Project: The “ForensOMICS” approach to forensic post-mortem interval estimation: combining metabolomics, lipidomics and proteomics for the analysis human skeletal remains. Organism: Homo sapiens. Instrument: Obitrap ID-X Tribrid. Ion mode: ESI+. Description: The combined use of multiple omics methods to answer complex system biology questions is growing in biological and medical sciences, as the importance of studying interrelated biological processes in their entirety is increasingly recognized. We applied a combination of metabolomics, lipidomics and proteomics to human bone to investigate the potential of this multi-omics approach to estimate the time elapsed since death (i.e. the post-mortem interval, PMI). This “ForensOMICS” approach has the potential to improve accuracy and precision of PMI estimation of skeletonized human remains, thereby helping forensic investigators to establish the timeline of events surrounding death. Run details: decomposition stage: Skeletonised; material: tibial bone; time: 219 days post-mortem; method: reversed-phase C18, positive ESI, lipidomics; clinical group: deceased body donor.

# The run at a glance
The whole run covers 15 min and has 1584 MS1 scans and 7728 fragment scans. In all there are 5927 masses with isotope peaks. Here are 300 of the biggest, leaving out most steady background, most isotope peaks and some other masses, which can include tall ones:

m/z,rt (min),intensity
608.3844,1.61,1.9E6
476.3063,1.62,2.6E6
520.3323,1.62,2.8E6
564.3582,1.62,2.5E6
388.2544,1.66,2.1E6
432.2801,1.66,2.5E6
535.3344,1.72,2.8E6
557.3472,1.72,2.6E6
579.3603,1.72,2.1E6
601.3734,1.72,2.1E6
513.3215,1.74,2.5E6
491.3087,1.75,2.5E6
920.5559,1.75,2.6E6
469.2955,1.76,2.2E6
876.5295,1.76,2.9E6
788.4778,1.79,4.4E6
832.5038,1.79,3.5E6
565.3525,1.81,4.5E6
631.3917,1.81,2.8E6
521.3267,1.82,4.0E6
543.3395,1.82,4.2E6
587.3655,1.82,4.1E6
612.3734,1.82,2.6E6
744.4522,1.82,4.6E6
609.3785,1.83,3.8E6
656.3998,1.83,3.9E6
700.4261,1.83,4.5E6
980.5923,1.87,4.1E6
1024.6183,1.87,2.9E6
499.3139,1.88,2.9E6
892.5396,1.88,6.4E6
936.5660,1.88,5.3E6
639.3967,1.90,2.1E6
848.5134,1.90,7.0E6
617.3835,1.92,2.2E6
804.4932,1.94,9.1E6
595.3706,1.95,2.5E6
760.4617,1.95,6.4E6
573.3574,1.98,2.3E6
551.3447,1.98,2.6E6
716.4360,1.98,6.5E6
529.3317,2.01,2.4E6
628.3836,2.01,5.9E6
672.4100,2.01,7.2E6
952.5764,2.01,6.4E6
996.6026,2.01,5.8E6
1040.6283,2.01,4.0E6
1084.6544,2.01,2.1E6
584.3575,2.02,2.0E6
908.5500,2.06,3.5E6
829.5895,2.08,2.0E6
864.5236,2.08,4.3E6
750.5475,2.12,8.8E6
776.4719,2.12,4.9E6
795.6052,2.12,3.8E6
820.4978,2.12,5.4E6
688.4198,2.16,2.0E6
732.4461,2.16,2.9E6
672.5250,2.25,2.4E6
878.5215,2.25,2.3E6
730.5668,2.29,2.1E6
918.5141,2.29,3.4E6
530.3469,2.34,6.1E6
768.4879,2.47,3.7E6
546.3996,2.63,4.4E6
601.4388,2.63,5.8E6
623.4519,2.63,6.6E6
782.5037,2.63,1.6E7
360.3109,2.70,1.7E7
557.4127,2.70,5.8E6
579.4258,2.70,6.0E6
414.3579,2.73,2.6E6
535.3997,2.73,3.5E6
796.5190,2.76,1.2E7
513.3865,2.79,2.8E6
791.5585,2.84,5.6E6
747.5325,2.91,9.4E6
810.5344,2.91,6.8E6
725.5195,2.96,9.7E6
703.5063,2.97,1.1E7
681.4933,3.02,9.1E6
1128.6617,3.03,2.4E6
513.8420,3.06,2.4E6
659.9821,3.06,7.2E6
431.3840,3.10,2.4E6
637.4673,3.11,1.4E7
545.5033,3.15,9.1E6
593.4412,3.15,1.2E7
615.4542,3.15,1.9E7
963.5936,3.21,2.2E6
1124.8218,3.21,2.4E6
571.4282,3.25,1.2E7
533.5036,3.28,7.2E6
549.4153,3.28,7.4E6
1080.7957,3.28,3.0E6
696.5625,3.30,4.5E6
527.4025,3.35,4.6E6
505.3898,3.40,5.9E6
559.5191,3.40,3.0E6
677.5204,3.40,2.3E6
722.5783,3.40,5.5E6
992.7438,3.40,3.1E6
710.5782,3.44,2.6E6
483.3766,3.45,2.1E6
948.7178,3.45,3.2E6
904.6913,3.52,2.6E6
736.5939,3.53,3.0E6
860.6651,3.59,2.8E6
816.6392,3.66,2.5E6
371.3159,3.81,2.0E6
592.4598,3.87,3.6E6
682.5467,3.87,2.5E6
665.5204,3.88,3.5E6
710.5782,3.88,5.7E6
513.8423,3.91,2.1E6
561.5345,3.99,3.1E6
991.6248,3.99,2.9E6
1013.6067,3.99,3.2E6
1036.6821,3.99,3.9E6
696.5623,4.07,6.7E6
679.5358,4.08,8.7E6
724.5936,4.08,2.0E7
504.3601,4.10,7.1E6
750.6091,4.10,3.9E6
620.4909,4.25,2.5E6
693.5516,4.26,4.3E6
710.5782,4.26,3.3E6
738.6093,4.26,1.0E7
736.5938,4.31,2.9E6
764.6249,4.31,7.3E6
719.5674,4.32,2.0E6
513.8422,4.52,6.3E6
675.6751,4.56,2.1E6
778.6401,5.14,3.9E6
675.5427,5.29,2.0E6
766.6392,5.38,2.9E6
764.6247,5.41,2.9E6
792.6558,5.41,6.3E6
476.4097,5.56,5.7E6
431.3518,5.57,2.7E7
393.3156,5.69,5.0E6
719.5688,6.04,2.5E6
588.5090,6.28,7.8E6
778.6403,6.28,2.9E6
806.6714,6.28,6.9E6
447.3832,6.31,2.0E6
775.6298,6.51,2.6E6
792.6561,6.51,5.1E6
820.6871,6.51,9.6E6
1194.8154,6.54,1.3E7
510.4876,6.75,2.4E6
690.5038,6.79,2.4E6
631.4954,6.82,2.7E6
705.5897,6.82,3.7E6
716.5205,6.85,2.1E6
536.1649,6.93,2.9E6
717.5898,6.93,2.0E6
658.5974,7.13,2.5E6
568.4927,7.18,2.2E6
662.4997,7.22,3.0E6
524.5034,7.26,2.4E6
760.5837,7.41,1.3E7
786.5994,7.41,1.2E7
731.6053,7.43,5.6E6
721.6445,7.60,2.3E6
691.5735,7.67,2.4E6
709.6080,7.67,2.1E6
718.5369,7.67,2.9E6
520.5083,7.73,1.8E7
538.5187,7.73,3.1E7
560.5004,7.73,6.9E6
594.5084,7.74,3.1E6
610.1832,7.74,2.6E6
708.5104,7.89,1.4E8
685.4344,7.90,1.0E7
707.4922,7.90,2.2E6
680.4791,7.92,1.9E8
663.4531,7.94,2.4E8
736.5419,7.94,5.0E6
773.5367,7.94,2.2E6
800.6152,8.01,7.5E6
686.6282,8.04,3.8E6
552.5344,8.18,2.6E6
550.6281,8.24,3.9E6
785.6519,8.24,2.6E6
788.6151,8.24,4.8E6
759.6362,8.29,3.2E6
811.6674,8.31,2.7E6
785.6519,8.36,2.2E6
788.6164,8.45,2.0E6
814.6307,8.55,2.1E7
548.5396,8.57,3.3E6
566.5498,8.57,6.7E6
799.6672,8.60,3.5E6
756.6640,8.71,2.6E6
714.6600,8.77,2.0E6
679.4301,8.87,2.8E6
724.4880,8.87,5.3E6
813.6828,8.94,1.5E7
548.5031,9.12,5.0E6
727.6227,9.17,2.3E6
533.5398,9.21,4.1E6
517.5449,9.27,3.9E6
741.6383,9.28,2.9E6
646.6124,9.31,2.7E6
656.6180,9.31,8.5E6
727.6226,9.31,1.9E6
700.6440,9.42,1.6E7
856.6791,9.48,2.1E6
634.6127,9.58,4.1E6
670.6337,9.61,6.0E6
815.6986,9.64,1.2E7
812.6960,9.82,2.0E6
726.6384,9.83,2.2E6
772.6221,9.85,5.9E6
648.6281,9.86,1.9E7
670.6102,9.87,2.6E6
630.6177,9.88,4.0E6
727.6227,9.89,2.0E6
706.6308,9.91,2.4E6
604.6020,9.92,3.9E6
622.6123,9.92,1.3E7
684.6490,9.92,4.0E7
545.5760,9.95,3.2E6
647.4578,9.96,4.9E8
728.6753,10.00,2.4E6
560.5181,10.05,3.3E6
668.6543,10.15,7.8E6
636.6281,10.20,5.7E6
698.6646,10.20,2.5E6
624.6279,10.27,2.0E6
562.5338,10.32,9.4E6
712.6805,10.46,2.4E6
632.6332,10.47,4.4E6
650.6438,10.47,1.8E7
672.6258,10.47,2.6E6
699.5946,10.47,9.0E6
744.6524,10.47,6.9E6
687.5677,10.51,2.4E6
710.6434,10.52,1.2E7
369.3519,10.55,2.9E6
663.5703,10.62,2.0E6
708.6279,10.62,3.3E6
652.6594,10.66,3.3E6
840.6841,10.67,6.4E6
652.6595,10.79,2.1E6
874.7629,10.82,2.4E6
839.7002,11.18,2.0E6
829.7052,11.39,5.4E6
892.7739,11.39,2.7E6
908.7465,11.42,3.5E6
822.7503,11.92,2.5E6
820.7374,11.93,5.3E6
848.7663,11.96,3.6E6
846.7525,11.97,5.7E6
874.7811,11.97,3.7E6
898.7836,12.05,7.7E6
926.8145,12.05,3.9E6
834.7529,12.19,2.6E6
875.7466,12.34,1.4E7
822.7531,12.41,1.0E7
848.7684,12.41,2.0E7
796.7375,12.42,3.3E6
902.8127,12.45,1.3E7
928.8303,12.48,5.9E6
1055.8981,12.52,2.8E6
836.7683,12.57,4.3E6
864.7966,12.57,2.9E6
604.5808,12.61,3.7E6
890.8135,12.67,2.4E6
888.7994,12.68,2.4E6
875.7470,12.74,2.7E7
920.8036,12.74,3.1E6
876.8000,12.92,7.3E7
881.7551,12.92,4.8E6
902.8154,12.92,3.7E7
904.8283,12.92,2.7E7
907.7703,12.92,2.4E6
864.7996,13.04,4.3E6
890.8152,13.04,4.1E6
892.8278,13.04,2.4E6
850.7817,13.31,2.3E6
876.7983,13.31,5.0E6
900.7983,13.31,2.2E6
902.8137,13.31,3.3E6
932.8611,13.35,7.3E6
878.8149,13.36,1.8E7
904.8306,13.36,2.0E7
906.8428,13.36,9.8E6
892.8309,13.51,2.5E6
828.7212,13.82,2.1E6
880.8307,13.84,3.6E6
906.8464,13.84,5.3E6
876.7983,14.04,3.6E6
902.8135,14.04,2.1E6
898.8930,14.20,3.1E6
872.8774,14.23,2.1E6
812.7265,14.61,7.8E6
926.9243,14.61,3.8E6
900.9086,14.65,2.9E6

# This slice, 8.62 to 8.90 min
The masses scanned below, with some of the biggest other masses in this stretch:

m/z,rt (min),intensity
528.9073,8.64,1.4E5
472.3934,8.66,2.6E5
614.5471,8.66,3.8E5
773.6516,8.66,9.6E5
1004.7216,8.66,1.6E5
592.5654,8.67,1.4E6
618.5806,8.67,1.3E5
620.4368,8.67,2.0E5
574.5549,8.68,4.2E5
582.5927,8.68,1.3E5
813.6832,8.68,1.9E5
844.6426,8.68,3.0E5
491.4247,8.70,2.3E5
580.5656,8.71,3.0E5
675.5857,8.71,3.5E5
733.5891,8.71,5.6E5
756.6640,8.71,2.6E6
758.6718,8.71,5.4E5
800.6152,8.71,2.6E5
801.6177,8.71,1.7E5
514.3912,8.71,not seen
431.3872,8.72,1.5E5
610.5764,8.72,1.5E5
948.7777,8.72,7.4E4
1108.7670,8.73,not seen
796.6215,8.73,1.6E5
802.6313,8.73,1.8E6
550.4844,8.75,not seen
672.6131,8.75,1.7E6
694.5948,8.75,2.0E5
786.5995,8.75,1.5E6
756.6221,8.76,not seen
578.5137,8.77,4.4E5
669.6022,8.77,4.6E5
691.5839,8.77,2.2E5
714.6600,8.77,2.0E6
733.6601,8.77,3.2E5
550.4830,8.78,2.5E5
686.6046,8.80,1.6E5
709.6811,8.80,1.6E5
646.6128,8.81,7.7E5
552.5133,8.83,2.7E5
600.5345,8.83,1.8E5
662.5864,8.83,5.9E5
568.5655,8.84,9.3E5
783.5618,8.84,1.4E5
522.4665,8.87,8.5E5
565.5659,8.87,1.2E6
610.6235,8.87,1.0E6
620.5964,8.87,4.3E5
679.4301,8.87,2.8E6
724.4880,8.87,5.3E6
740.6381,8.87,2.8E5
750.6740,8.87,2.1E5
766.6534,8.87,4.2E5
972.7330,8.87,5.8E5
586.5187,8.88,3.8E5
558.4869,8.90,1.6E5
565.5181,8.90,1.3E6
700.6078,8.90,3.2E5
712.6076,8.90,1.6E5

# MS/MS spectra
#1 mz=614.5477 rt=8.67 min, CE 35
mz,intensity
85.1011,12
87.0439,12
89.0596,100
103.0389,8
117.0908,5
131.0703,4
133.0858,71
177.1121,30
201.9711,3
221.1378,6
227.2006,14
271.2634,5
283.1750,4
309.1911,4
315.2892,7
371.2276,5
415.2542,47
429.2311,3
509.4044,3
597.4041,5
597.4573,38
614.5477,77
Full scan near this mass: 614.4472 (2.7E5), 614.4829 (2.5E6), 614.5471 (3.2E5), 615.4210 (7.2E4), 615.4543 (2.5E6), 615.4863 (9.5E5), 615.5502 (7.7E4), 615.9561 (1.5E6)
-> Likely the lipid Cer 38:2;O2 (C38H73NO3, [M+Na]+). Another ion of the same compound would help confirm this. (p = 0.83) The spectrum may be mixed.
Peak formulas, by exact mass: 614.5477: C38H73NNaO3+ precursor; 315.2892: C19H39O3+; 271.2634: C17H35O2+; 227.2006: C14H27O2+; 117.0908: C6H13O2+; 103.0389: C4H7O3+; 87.0439: C4H7O2+; 85.1011: C6H13+

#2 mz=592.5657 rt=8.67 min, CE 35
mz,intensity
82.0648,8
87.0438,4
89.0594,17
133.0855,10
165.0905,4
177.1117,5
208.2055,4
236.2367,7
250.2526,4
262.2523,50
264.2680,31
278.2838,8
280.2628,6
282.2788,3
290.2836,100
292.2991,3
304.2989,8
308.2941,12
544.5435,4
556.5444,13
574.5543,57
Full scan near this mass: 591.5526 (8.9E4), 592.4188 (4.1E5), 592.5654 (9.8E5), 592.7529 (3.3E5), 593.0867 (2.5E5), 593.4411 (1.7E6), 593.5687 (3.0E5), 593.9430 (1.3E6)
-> Comes out with scan 1, and together they fit one molecule, C38H73NO3, as [M+Na]+ there and [M+H]+ here. That would make the ion C38H74NO3+.
Peak formulas, by exact mass: 574.5543: C38H72NO2+ (H2O lost); 556.5444: C38H70NO+ (2 H2O lost); 544.5435: C37H70NO+ (CH4O2 lost); 308.2941: C20H38NO+; 304.2989: C21H38N+; 290.2836: C20H36N+; 280.2628: C18H34NO+; 278.2838: C19H36N+; 264.2680: C18H34N+; 262.2523: C18H32N+; 236.2367: C16H30N+; 208.2055: C14H26N+; 165.0905: C10H13O2+; 82.0648: C5H8N+

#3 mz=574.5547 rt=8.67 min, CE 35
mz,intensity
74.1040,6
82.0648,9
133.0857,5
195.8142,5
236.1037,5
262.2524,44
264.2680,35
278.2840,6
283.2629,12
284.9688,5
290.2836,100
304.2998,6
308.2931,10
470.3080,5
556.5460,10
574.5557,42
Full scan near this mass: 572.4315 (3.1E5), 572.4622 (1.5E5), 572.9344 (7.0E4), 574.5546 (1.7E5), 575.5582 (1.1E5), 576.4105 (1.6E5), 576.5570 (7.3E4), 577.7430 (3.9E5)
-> Composition C38H72NO2+; not identified further. (p = 0.99).
Peak formulas, by exact mass: 574.5557: C38H72NO2+ precursor; 308.2931: C20H38NO+; 304.2998: C21H38N+; 290.2836: C20H36N+; 283.2629: C18H35O2+; 278.2840: C19H36N+; 264.2680: C18H34N+; 262.2524: C18H32N+; 82.0648: C5H8N+

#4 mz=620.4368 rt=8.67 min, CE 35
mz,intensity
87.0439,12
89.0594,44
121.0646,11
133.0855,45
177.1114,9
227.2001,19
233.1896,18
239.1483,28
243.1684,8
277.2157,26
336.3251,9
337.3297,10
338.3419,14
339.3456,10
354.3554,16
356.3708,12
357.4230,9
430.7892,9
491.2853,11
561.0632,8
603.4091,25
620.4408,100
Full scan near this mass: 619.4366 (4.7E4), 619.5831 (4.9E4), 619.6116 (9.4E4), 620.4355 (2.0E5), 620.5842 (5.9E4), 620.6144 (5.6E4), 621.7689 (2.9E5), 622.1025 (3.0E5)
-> Precursor loses NH3 to 603.4091. Low-mass fragments fit 121.0646 C8H9O+, 89.0594 C4H9O2+, 87.0439 C4H7O2+.

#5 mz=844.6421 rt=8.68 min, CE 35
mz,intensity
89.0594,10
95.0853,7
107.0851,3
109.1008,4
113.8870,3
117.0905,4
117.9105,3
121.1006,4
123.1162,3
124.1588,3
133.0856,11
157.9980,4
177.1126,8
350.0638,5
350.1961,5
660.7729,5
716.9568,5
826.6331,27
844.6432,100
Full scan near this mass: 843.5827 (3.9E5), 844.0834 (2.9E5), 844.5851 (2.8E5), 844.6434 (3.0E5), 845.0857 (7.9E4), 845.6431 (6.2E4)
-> Low-mass fragments fit 123.1162 C9H15+, 121.1006 C9H13+, 117.0905 C6H13O2+, 109.1008 C8H13+, 107.0851 C8H11+, 95.0853 C7H11+, 89.0594 C4H9O2+. The spectrum may be mixed.

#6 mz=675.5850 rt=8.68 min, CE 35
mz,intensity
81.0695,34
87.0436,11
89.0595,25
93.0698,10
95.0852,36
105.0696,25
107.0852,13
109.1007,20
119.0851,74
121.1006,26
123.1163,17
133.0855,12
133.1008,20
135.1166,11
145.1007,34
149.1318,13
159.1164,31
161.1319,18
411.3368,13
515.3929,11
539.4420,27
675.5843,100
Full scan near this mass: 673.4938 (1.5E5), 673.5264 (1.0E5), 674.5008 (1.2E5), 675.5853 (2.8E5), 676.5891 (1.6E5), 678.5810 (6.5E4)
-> Low-mass fragments fit 161.1319 C12H17+, 159.1164 C12H15+, 149.1318 C11H17+, 145.1007 C11H13+, 135.1166 C10H15+, 123.1163 C9H15+, 121.1006 C9H13+, 119.0851 C9H11+, 109.1007 C8H13+, 107.0852 C8H11+, 105.0696 C8H9+, 95.0852 C7H11+, 93.0698 C7H9+, 89.0595 C4H9O2+, 87.0436 C4H7O2+, 81.0695 C6H9+.

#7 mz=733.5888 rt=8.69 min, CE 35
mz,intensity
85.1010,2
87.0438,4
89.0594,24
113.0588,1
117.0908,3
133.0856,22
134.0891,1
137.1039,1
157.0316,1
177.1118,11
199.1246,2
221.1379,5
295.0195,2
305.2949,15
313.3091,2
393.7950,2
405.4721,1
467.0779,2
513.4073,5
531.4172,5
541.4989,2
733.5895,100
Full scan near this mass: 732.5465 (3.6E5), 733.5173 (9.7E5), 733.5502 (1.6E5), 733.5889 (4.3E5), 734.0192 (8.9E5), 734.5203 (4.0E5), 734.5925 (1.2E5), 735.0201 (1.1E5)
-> Low-mass fragments fit 117.0908 C6H13O2+, 89.0594 C4H9O2+, 87.0438 C4H7O2+, 85.1010 C6H13+. The spectrum may be mixed.

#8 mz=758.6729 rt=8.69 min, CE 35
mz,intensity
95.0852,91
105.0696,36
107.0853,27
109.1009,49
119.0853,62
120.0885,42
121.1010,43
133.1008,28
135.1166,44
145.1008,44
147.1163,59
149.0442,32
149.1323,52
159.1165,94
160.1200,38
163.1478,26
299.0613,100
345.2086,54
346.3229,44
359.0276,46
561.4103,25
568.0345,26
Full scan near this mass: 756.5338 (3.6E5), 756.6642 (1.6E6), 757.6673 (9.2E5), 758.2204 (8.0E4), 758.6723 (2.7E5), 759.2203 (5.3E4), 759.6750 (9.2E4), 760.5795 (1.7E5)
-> Low-mass fragments fit 163.1478 C12H19+, 159.1165 C12H15+, 149.1323 C11H17+, 149.0442 C5H9O5+, 147.1163 C11H15+, 145.1008 C11H13+, 135.1166 C10H15+, 121.1010 C9H13+, 119.0853 C9H11+, 109.1009 C8H13+, 107.0853 C8H11+, 105.0696 C8H9+, 95.0852 C7H11+.

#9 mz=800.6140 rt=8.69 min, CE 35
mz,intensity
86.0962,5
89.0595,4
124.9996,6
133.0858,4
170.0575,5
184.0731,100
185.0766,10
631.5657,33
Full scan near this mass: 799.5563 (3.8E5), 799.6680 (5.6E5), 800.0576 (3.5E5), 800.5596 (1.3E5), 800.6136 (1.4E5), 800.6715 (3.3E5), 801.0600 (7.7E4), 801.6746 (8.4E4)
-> [M+H]+ of C45H86NO8P; a weak lead is CCCCCC=CCC=CCCCCCCCC(=O)OC(COC(=O)CCCCCCCCCCCCCCCCCCC)COP(=O)(O)OCCN(C)C or something close to it. (p = 0.53) The spectrum may be mixed.
Peak formulas, by exact mass: 631.5657: C41H75O4+; 184.0731: C5H15NO4P+; 170.0575: C4H13NO4P+; 124.9996: C2H6O4P+; 86.0962: C5H12N+

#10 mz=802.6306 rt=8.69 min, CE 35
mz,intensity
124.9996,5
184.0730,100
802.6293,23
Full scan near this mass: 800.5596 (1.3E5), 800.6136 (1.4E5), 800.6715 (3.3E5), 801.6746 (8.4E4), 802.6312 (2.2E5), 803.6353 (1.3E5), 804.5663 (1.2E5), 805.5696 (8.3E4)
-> C45H89NO8P+; most likely C45H88NO8P as [M+H]+. No structure assigned. (p = 0.97). Class: Glycerophospholipids.
Peak formulas, by exact mass: 802.6293: C45H89NO8P+ precursor; 184.0730: C5H15NO4P+; 124.9996: C2H6O4P+

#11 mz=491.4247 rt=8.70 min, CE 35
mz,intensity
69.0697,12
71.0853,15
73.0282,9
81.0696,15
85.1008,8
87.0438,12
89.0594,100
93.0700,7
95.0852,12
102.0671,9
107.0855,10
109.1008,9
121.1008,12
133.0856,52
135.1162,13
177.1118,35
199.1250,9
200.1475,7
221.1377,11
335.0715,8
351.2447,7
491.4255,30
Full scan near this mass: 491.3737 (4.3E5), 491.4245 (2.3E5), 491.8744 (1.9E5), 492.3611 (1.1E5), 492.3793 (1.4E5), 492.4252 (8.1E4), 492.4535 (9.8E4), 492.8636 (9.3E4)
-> Low-mass fragments fit 135.1162 C10H15+, 121.1008 C9H13+, 109.1008 C8H13+, 107.0855 C8H11+, 95.0852 C7H11+, 93.0700 C7H9+, 89.0594 C4H9O2+, 87.0438 C4H7O2+, 85.1008 C6H13+, 81.0696 C6H9+, 73.0282 C3H5O2+, 71.0853 C5H11+, 69.0697 C5H9+. The spectrum may be mixed.

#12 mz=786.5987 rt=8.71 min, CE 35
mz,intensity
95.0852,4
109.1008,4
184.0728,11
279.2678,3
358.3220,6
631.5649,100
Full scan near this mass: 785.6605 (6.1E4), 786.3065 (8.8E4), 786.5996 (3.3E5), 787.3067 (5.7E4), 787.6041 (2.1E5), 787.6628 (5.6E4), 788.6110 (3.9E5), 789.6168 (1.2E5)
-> Composition C44H85NO8P+; not identified further. (p = 0.99). Class: Glycerophospholipids.
Peak formulas, by exact mass: 631.5649: C41H75O4+; 184.0728: C5H15NO4P+; 95.0852: C7H11+

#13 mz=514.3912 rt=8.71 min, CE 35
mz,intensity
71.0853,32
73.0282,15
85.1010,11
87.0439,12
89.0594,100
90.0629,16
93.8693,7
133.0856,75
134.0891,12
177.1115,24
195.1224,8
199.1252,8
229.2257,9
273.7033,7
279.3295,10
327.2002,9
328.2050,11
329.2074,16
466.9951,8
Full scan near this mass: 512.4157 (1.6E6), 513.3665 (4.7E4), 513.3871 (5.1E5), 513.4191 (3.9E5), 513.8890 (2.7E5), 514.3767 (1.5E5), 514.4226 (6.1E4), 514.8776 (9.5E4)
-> Low-mass fragments fit 89.0594 C4H9O2+, 87.0439 C4H7O2+, 85.1010 C6H13+, 73.0282 C3H5O2+, 71.0853 C5H11+.

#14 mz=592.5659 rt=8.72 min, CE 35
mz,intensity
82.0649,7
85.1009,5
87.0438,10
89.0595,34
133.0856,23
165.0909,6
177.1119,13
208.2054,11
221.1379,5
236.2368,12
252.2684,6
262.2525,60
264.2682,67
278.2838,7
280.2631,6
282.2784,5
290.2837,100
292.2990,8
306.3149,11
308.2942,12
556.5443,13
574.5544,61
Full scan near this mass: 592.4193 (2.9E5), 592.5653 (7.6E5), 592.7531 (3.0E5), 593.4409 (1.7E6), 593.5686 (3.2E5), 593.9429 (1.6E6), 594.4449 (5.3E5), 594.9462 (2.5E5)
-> Appears at about the same time as scan 1, and together they fit one molecule, C38H73NO3, as [M+Na]+ there and [M+H]+ here. [M+H]+ of Cer 38:2;O2, C38H73NO3 (rule-based lipid annotation).
Peak formulas, by exact mass: 574.5544: C38H72NO2+ (H2O lost); 556.5443: C38H70NO+ (2 H2O lost); 308.2942: C20H38NO+; 306.3149: C21H40N+; 292.2990: C20H38N+; 290.2837: C20H36N+; 282.2784: C18H36NO+; 280.2631: C18H34NO+; 278.2838: C19H36N+; 264.2682: C18H34N+; 262.2525: C18H32N+; 252.2684: C17H34N+; 236.2368: C16H30N+; 208.2054: C14H26N+; 165.0909: C10H13O2+; 87.0438: C4H7O2+; 85.1009: C6H13+; 82.0649: C5H8N+

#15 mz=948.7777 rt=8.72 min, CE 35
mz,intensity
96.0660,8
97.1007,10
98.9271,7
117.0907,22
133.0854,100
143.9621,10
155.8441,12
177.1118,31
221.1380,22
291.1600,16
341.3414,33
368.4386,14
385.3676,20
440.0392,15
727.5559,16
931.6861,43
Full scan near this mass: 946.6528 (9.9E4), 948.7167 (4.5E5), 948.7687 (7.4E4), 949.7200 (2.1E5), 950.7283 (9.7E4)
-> Best ion formula, uncertain: C57H104NO9+. The spectrum may be mixed.

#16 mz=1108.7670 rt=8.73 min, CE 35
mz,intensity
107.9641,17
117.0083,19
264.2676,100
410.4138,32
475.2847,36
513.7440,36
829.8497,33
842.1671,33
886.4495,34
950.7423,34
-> Composition C58H110NO18+; not identified further. This scan alone may not settle the call.

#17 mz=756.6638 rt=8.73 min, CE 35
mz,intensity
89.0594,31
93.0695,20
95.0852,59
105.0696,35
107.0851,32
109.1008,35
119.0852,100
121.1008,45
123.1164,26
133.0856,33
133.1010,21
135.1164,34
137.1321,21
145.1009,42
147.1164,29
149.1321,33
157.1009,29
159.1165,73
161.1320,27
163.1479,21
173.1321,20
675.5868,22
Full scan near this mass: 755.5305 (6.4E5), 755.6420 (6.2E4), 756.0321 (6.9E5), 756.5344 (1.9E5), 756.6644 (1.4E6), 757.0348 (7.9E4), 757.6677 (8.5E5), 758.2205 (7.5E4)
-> Best ion formula, uncertain: C52H86NO2+. (p = 0.54).
Peak formulas, by exact mass: 675.5868: C50H75+; 173.1321: C13H17+; 163.1479: C12H19+; 161.1320: C12H17+; 159.1165: C12H15+; 157.1009: C12H13+; 149.1321: C11H17+; 147.1164: C11H15+; 145.1009: C11H13+; 137.1321: C10H17+; 135.1164: C10H15+; 123.1164: C9H15+; 121.1008: C9H13+; 119.0852: C9H11+; 109.1008: C8H13+; 107.0851: C8H11+; 105.0696: C8H9+; 95.0852: C7H11+; 93.0695: C7H9+

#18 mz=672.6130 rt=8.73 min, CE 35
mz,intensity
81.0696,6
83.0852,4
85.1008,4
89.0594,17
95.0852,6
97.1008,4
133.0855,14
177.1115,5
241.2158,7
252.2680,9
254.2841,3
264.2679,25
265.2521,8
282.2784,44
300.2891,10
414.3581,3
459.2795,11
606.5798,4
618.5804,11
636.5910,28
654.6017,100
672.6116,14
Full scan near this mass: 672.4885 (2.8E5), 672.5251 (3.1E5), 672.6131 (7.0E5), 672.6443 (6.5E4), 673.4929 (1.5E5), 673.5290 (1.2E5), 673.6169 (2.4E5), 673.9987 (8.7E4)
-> Tentatively the lipid Cer 40:0;O5 (C40H81NO6, [M+H]+). (p = 0.65).
Peak formulas, by exact mass: 672.6116: C40H82NO6+ precursor; 654.6017: C40H80NO5+ (H2O lost); 636.5910: C40H78NO4+ (2 H2O lost); 618.5804: C40H76NO3+ (3 H2O lost); 300.2891: C18H38NO2+; 282.2784: C18H36NO+; 265.2521: C18H33O+; 264.2679: C18H34N+; 252.2680: C17H34N+; 241.2158: C15H29O2+; 95.0852: C7H11+; 85.1008: C6H13+; 81.0696: C6H9+

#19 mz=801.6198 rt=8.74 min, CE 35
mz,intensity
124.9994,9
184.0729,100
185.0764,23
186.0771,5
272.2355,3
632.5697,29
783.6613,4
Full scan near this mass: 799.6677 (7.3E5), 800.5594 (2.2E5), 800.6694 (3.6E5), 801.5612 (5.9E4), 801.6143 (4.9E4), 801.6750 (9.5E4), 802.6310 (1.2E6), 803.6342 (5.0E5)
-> [M+H]+ of C45H86NO8P; a weak lead is CCCCCC=CCC=CCCCCCCCC(=O)OC(COC(=O)CCCCCCCCCCCCCCCCCCC)COP(=O)(O)OCCN(C)C or something close to it. (p = 0.52) Class: Glycerophospholipids. The selected precursor is its M+1 isotope peak. The spectrum may be mixed.

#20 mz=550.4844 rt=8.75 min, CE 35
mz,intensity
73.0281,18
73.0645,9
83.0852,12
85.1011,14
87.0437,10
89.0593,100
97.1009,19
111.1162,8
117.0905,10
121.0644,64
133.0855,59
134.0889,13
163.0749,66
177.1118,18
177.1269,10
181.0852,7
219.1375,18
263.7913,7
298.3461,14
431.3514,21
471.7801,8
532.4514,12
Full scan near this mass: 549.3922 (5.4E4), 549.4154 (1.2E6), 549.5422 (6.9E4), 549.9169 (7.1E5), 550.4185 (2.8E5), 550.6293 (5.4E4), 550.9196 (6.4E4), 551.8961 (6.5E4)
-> C34H64NO4+; most likely C34H60O4 as [M+NH4]+. No structure assigned. (p = 0.76).
Peak formulas, by exact mass: 298.3461: C20H44N+; 219.1375: C14H19O2+; 181.0852: C10H13O3+; 177.1269: C12H17O+; 163.0749: C10H11O2+; 121.0644: C8H9O+; 117.0905: C6H13O2+; 111.1162: C8H15+; 97.1009: C7H13+; 87.0437: C4H7O2+; 85.1011: C6H13+; 83.0852: C6H11+; 73.0645: C4H9O+; 73.0281: C3H5O2+

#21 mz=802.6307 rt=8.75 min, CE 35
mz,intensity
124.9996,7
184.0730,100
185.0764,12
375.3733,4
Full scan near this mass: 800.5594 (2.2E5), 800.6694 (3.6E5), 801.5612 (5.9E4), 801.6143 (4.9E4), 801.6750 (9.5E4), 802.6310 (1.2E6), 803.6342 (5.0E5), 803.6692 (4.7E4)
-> Lipid: PC 37:1 (C45H88NO8P, [M+H]+).
Peak formulas, by exact mass: 184.0730: C5H15NO4P+; 124.9996: C2H6O4P+

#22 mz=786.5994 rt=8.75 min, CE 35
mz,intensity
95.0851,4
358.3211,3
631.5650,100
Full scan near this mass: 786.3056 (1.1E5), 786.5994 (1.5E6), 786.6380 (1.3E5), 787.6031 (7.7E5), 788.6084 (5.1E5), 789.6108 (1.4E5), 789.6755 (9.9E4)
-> Composition C44H85NO8P+; not identified further. (p = 0.99). Class: Glycerophospholipids.
Peak formulas, by exact mass: 631.5650: C41H75O4+

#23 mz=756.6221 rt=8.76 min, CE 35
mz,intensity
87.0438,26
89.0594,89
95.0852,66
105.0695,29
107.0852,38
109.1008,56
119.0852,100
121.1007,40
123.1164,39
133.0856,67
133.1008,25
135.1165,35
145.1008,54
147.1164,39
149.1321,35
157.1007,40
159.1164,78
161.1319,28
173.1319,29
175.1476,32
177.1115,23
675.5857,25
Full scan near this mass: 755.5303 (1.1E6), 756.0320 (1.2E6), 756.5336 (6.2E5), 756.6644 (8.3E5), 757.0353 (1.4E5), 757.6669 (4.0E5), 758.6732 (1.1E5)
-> Low-mass fragments fit 173.1319 C13H17+, 161.1319 C12H17+, 159.1164 C12H15+, 157.1007 C12H13+, 149.1321 C11H17+, 147.1164 C11H15+, 145.1008 C11H13+, 135.1165 C10H15+, 123.1164 C9H15+, 121.1007 C9H13+, 119.0852 C9H11+, 109.1008 C8H13+, 107.0852 C8H11+, 105.0695 C8H9+, 95.0852 C7H11+, 89.0594 C4H9O2+, 87.0438 C4H7O2+.

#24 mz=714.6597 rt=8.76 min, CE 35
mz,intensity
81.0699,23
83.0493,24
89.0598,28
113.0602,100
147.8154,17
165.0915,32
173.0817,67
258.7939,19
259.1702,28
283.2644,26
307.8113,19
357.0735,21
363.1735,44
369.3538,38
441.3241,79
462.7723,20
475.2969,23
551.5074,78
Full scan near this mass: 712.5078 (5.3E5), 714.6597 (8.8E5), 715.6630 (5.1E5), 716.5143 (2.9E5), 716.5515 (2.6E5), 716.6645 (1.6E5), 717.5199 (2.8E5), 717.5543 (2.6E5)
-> Low-mass fragments fit 173.0817 C9H9N4+, 89.0598 C4H9O2+, 83.0493 C5H7O+, 81.0699 C6H9+.

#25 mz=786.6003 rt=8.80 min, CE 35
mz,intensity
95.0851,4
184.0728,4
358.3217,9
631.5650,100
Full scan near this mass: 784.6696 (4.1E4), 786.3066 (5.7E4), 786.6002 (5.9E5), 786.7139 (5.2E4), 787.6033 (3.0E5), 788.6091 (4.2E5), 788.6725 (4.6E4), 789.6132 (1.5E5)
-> Composition C44H85NO8P+; not identified further. (p = 0.99). Class: Glycerophospholipids.
Peak formulas, by exact mass: 631.5650: C41H75O4+; 184.0728: C5H15NO4P+; 95.0851: C7H11+

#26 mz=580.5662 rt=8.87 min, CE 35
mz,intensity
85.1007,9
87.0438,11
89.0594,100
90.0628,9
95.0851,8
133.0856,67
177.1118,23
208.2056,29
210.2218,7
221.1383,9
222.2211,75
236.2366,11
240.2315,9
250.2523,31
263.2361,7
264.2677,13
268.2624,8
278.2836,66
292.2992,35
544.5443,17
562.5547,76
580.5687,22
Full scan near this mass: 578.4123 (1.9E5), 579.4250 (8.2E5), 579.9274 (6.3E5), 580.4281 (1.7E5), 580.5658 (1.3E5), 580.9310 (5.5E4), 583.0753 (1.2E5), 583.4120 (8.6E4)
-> [M+H]+ of Cer 37:1;O2, C37H73NO3. (p = 0.92).
Peak formulas, by exact mass: 580.5687: C37H74NO3+ precursor; 562.5547: C37H72NO2+ (H2O lost); 544.5443: C37H70NO+ (2 H2O lost); 292.2992: C20H38N+; 278.2836: C19H36N+; 268.2624: C17H34NO+; 264.2677: C18H34N+; 263.2361: C18H31O+; 250.2523: C17H32N+; 240.2315: C15H30NO+; 236.2366: C16H30N+; 222.2211: C15H28N+; 210.2218: C14H28N+; 208.2056: C14H26N+; 95.0851: C7H11+; 87.0438: C4H7O2+; 85.1007: C6H13+

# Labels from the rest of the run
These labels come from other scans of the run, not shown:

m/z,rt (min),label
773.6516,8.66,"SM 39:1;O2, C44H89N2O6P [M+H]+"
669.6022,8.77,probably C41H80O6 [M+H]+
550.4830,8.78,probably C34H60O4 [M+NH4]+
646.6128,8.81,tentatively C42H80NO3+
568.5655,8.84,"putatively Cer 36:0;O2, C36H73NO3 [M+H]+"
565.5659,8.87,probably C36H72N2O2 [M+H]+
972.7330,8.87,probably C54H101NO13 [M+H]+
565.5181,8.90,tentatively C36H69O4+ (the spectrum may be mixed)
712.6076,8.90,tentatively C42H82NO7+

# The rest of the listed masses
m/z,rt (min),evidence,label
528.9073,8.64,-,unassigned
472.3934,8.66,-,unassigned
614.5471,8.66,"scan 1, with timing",probably [M+Na]+ of the molecule that gives 592.5654 (Cer 38:2;O2)
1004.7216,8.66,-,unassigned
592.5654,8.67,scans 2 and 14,"Cer 38:2;O2, C38H73NO3 [M+H]+"
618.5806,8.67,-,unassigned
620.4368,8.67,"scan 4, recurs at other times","unassigned (perhaps background, or a peak's tail)"
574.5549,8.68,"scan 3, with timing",probably [M+H-H2O]+ of the molecule that gives 592.5654 (Cer 38:2;O2)
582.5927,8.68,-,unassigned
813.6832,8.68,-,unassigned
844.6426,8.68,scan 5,unassigned
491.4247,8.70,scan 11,unassigned
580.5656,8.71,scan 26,"Cer 37:1;O2, C37H73NO3 [M+H]+"
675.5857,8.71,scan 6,unassigned
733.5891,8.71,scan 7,unassigned
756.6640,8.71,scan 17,tentatively C52H86NO2+
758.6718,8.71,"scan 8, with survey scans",probably an isotope peak of 756.6640
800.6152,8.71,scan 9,"tentatively CCCCCC=CCC=CCCCCCCCC(=O)OC(COC(=O)CCCCCCCCCCCCCCCCCCC)COP(=O)(O)OCCN(C)C or an isomer, C45H86NO8P [M+H]+ (the spectrum may be mixed)"
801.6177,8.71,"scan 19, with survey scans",probably an isotope peak of 800.6152
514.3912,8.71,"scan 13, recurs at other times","unassigned (perhaps background, or a peak's tail)"
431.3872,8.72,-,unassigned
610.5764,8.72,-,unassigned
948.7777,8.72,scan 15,perhaps an isotope peak of C57H104NO9+
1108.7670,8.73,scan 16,"probably C58H110NO18+ (not in the survey scan, so doubtful)"
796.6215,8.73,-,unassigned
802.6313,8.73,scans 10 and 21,"PC 37:1, C45H88NO8P [M+H]+"
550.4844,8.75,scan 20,"probably C34H60O4 [M+NH4]+ (not in the survey scan, so doubtful)"
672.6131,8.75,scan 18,"tentatively Cer 40:0;O5, C40H81NO6 [M+H]+"
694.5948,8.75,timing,probably [M+Na]+ of the molecule that gives 672.6131 (tentatively Cer 40:0;O5)
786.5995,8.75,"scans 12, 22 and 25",C44H85NO8P+
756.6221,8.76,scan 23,unassigned
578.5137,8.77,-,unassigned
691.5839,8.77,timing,probably [M+Na]+ of the molecule that gives 669.6022 (C41H80O6)
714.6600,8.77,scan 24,unassigned
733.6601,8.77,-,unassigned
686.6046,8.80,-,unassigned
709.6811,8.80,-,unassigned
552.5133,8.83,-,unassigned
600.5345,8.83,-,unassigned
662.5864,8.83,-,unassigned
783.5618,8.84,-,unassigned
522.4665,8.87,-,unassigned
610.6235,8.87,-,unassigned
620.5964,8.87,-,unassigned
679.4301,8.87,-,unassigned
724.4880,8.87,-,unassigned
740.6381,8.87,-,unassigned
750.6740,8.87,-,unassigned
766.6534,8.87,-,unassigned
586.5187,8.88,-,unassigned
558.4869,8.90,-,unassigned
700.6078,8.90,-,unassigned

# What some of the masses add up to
- At 8.67 min, 3 masses probably come from one molecule, Cer 38:2;O2 (C38H73NO3): 592.5654 [M+H]+, 614.5471 [M+Na]+ and 574.5549 [M+H-H2O]+.
- At 8.75 min, 2 masses probably come from one molecule, tentatively Cer 40:0;O5 (C40H81NO6): 672.6131 [M+H]+ and 694.5948 [M+Na]+.
- At 8.77 min, 2 masses probably come from one molecule, C41H80O6: 669.6022 [M+H]+ and 691.5839 [M+Na]+.